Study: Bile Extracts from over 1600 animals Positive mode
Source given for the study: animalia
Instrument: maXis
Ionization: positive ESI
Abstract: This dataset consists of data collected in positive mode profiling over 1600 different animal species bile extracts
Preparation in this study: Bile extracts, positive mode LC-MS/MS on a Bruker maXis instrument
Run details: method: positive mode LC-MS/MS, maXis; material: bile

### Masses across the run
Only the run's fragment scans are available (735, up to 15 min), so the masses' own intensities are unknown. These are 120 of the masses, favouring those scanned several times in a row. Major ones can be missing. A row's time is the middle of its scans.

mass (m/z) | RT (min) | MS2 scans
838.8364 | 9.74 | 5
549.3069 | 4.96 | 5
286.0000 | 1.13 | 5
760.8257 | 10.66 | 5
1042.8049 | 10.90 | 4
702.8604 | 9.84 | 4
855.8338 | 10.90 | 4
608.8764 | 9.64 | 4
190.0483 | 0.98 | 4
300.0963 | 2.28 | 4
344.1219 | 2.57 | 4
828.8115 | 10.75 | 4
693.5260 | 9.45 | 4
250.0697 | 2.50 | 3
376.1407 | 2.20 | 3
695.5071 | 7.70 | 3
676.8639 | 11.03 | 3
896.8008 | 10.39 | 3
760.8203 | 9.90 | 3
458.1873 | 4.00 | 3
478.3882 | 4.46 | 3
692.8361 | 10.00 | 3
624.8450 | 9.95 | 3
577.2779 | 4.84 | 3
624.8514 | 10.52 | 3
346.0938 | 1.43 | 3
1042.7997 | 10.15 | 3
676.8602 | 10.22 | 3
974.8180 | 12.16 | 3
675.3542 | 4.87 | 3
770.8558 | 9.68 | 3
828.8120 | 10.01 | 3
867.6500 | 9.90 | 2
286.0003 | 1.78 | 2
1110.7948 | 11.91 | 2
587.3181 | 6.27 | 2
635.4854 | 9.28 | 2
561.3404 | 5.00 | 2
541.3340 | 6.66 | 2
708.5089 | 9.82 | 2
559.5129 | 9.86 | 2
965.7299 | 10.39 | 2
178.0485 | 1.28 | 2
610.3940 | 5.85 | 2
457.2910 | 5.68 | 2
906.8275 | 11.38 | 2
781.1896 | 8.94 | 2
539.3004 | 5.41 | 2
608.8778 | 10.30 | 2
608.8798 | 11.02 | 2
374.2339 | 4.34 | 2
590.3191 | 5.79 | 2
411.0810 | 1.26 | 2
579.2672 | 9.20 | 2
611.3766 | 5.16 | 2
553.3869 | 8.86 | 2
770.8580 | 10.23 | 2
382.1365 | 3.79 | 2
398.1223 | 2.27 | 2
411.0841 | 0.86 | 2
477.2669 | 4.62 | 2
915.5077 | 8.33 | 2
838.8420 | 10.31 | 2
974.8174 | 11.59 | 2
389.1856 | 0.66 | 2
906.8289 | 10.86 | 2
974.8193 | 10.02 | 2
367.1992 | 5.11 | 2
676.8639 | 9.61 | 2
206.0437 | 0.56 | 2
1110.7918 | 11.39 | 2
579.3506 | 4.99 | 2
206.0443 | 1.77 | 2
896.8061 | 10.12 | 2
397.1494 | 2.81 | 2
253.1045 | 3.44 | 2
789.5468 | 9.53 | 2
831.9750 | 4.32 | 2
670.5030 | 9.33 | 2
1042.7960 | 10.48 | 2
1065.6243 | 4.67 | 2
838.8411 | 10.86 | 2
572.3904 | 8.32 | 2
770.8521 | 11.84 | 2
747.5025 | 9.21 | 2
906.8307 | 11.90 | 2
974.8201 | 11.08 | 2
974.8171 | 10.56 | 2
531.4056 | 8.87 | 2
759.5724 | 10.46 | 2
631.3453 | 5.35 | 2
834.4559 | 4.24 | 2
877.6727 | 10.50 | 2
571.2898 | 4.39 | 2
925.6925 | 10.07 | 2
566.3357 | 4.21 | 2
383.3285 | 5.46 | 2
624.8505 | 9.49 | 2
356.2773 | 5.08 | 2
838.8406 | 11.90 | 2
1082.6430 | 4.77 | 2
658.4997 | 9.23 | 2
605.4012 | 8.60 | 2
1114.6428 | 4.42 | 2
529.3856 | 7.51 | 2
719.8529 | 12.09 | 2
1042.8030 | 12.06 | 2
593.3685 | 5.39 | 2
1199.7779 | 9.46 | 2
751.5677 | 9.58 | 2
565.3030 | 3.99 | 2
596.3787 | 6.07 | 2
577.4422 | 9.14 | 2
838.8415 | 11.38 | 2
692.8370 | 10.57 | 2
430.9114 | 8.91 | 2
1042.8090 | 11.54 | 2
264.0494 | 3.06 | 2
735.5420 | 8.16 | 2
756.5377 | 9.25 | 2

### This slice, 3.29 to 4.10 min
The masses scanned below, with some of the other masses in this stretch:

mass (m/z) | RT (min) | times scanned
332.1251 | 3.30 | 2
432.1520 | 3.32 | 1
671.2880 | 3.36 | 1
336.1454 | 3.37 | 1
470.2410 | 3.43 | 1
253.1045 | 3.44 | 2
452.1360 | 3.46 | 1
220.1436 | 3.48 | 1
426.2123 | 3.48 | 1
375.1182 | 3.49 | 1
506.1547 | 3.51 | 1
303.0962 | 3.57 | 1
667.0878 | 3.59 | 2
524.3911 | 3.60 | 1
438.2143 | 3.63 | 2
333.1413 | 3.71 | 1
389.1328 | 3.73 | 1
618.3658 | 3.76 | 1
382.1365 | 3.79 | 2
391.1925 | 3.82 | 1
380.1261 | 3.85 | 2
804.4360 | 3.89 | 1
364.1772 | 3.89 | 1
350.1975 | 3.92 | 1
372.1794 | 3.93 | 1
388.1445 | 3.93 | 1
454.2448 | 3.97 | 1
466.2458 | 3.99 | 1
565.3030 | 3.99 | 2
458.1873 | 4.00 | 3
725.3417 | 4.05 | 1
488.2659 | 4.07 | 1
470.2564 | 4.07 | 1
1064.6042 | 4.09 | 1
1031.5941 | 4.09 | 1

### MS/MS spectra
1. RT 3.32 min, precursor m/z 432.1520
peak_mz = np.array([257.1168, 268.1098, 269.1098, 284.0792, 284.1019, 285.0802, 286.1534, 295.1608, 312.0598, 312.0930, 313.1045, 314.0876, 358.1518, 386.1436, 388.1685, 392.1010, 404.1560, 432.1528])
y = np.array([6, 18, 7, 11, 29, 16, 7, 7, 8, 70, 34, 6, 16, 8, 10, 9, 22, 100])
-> Neutral losses: CO to 404.1560, C2H2O3 to 358.1518. No confident formula. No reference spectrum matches.

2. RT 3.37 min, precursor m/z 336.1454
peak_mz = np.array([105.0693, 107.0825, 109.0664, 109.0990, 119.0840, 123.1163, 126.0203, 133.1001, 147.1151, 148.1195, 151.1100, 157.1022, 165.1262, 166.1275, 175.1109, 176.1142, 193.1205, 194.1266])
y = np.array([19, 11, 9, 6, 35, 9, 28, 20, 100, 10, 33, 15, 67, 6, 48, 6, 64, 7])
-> Best ion formula, uncertain: C14H26NO6S+. Confidence 0.70.
Assigned peaks: 105.0693 C8H9+; 119.0840 C9H11+; 123.1163 C9H15+; 126.0203 C2H8NO3S+; 133.1001 C10H13+; 147.1151 C11H15+; 151.1100 C10H15O+; 157.1022 C12H13+; 165.1262 C11H17O+; 175.1109 C12H15O+; 193.1205 C12H17O2+

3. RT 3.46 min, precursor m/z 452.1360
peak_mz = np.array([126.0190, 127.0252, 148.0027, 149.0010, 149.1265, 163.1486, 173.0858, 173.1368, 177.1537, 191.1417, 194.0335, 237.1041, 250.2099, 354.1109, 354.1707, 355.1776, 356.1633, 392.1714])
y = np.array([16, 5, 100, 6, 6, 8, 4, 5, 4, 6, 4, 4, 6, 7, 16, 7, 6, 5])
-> Low-mass fragments fit 163.1486 C12H19+, 126.0190 C5H4NO3+. No confident formula. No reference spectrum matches.

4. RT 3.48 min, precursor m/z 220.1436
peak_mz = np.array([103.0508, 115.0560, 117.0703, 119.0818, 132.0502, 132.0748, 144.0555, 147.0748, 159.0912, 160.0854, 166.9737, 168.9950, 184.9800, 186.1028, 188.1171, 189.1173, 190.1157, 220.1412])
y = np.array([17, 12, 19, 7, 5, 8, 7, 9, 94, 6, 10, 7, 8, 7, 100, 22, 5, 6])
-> Neutral losses: CH4O to 188.1171. Low-mass fragments fit 117.0703 C9H9+. Tentative formulas, best first: C12H18N3O+, score 0.30. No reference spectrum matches.

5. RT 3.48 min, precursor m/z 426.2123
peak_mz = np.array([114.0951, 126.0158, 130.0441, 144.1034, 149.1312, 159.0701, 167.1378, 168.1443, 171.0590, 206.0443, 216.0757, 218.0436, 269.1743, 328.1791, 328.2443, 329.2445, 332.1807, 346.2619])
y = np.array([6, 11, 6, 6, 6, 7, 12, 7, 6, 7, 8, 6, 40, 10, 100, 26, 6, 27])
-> Composition C22H28N5O4+; not identified further. Another ion of the same compound would help confirm this. Much of the strong signal is not assigned to this ion.

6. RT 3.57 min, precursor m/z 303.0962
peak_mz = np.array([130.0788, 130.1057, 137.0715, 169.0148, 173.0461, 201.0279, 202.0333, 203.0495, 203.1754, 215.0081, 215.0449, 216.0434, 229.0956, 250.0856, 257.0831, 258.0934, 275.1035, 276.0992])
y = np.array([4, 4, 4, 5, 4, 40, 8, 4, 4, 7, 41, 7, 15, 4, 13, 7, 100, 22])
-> Neutral losses: CO to 275.1035, C2H2O3 to 229.0956. No confident formula. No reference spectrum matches.

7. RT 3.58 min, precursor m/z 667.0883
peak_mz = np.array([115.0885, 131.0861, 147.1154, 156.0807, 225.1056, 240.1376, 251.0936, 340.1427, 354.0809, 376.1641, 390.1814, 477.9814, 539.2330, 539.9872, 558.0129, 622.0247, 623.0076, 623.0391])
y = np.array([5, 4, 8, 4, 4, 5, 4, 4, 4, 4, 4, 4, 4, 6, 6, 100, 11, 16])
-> No confident formula. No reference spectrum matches.

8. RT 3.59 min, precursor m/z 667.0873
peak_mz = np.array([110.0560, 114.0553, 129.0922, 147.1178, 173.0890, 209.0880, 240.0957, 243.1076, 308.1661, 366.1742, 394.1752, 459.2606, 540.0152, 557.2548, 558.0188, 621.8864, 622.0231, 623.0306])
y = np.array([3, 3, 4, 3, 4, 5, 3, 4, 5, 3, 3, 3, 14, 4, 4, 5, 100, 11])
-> No confident formula. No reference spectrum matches.

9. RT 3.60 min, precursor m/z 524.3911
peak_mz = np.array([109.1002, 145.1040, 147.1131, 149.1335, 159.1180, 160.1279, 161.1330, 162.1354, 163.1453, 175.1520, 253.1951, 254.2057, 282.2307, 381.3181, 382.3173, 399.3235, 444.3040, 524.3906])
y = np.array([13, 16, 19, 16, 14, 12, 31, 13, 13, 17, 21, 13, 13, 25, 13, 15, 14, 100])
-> Low-mass fragments fit 161.1330 C12H17+, 149.1335 C11H17+. No confident formula. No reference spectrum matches.

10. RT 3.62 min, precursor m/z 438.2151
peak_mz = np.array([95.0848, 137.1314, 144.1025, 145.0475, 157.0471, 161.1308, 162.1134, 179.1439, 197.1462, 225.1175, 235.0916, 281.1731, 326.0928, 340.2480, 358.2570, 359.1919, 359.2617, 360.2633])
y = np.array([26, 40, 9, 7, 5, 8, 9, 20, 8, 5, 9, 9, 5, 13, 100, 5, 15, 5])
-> Best ion formula, uncertain: C22H32NO8+. Another ion of the same compound would help confirm this. Much of the strong signal is not assigned to this ion.

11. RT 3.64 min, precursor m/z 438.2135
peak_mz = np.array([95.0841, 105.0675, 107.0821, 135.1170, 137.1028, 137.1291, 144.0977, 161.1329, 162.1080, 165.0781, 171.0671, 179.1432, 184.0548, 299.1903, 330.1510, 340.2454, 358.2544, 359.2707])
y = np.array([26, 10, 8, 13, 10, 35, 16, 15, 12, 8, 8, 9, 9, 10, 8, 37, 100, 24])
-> Best ion formula, uncertain: C22H32NO8+. Another ion of the same compound would help confirm this. Much of the strong signal is not assigned to this ion.

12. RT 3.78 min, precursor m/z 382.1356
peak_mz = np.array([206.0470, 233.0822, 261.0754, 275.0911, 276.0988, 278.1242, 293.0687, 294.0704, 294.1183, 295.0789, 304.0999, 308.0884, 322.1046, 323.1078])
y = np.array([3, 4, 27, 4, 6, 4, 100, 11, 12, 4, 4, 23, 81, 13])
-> No confident formula. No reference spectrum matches.

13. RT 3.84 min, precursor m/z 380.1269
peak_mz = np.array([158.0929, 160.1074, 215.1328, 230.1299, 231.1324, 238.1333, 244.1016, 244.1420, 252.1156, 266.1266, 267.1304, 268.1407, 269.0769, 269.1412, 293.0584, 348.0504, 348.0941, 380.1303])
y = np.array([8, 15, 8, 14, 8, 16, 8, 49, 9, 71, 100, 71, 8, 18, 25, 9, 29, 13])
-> Tentative formulas, best first: C17H22N3O5S+, score 0.33. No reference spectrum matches.

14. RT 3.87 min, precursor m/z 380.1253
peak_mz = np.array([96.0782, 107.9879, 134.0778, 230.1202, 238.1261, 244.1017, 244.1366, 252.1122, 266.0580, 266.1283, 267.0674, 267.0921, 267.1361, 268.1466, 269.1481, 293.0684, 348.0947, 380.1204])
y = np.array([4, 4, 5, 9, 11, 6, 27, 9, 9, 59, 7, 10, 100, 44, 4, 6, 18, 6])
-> Tentative formulas, best first: C17H22N3O5S+, score 0.28. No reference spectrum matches.

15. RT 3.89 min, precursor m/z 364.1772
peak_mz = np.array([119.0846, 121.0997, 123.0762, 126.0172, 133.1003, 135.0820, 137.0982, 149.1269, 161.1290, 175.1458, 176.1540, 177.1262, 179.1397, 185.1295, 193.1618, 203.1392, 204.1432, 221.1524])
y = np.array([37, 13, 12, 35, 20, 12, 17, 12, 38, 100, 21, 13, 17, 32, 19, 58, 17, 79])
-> Low-mass fragments fit 149.1269 C6H17N2O2+. No confident formula. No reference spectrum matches.

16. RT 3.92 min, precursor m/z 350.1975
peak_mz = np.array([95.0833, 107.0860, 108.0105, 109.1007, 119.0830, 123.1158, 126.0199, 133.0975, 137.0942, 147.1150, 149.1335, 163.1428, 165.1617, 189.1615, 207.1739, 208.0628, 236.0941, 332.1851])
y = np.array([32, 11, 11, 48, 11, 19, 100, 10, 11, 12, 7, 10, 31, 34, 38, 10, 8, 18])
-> Best ion formula, uncertain: C16H32NO5S+. Confidence 0.78. Class: Fatty Acyls.
Assigned peaks: 107.0860 C8H11+; 108.0105 C2H6NO2S+; 109.1007 C8H13+; 123.1158 C9H15+; 126.0199 C5H4NO3+; 147.1150 C11H15+; 149.1335 C11H17+; 207.1739 C14H23O+; 208.0628 C7H14NO4S+; 236.0941 C9H18NO4S+

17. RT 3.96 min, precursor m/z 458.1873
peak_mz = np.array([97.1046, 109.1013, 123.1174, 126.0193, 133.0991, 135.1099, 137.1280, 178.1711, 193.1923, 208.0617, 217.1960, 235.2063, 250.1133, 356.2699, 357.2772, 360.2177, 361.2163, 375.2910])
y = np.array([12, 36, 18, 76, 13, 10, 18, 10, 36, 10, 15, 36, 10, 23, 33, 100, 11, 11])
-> Low-mass fragments fit 126.0193 C5H4NO3+, 123.1174 C9H15+, 109.1013 C8H13+. No confident formula. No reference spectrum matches.

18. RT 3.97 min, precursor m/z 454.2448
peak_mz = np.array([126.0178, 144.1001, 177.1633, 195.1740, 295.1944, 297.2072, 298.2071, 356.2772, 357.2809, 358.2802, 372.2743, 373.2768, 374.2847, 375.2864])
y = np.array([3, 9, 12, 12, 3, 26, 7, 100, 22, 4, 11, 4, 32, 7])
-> Tentative formulas, best first: C20H42NO6P2+, score 0.09. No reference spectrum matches.

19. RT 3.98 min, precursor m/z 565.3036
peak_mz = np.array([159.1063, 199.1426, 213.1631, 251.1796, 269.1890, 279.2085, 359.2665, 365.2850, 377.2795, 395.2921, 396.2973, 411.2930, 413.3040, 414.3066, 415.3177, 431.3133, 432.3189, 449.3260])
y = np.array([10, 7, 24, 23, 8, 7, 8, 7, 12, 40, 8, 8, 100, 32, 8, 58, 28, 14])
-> Likely formula C27H48O10S ([M+H]+, ion C27H49O10S+).

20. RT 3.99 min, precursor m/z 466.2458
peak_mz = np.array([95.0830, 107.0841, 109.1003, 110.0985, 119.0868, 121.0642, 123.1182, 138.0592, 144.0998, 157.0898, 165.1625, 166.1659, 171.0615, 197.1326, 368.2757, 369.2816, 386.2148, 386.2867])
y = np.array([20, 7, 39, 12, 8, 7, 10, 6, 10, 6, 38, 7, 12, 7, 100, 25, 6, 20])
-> Best ion formula, uncertain: C25H37O8+. What was isolated is the M+1 isotope of that ion.

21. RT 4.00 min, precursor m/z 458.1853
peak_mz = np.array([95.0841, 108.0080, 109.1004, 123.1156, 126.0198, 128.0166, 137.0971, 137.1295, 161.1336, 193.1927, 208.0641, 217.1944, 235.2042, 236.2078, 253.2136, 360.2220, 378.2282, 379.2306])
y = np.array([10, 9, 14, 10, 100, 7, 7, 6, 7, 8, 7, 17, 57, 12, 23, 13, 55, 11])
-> Neutral losses: SO3 to 378.2282. Low-mass fragments fit 137.0971 C9H13O+. No confident formula. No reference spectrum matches.

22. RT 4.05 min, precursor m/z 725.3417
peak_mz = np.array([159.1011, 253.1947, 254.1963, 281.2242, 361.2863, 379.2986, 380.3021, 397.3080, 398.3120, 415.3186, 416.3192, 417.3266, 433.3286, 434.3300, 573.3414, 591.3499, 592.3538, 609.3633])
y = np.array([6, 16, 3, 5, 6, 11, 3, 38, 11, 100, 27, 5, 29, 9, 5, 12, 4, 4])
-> Best ion formula, uncertain: C33H57O15S+. Confidence 0.76.
Assigned peaks: 159.1011 C8H15O3+; 253.1947 C19H25+; 281.2242 C21H29+; 361.2863 C27H37+; 397.3080 C27H41O2+; 415.3186 C27H43O3+; 433.3286 C27H45O4+; 573.3414 C30H53O8S+; 591.3499 C30H55O9S+; 609.3633 C30H57O10S+

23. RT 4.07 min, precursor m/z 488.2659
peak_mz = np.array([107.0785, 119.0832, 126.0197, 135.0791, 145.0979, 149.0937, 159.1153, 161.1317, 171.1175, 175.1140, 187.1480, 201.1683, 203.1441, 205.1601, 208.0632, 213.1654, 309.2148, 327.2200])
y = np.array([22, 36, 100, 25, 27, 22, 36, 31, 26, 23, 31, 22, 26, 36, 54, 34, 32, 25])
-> Best ion formula, uncertain: C27H38NO7+. Another ion of the same compound would help confirm this. Confidence 0.60.
Assigned peaks: 126.0197 C5H4NO3+; 135.0791 C9H11O+; 159.1153 C12H15+; 161.1317 C12H17+; 171.1175 C13H15+; 187.1480 C14H19+; 203.1441 C14H19O+; 205.1601 C14H21O+; 213.1654 C16H21+

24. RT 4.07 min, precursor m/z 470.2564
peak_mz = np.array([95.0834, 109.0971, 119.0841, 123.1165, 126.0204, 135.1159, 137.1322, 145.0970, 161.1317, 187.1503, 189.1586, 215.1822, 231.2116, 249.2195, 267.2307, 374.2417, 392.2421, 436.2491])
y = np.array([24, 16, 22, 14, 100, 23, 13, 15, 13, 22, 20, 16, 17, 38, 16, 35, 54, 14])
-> Best ion formula, uncertain: C24H40NO6S+. Confidence 0.66.
Assigned peaks: 119.0841 C9H11+; 123.1165 C9H15+; 126.0204 C2H8NO3S+; 135.1159 C10H15+; 137.1322 C10H17+; 161.1317 C12H17+; 187.1503 C11H23S+; 215.1822 C13H27S+; 249.2195 C17H29O+; 267.2307 C17H31O2+

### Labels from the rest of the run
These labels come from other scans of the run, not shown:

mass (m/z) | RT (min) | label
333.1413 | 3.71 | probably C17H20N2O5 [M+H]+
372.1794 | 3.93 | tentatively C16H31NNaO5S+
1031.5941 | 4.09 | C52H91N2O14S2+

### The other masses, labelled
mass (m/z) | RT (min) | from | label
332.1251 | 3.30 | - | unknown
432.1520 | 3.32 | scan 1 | unknown
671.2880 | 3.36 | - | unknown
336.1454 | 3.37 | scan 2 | tentatively C14H26NO6S+
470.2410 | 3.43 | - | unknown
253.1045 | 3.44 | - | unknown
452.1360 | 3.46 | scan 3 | unknown
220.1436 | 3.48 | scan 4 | unknown
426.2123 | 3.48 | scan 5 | probably C22H28N5O4+ (the spectrum may be mixed)
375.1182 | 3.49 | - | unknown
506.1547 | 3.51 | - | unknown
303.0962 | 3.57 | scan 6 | unknown
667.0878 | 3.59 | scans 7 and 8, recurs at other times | unknown (perhaps background, or a peak's tail)
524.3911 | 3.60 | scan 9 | unknown
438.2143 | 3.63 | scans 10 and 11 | tentatively C22H32NO8+ (the spectrum may be mixed)
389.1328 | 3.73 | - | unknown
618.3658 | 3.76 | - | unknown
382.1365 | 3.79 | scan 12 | unknown
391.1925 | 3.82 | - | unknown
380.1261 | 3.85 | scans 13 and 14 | unknown
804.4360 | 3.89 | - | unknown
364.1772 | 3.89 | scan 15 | unknown
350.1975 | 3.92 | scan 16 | tentatively C16H32NO5S+
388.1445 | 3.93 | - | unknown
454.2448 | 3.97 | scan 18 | unknown
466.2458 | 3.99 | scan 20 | perhaps an isotope peak of C25H37O8+
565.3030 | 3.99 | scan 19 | probably C27H48O10S [M+H]+
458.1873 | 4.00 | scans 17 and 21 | unknown
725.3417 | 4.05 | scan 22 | tentatively C33H57O15S+
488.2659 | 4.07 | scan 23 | tentatively C27H38NO7+
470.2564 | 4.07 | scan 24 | tentatively C24H40NO6S+
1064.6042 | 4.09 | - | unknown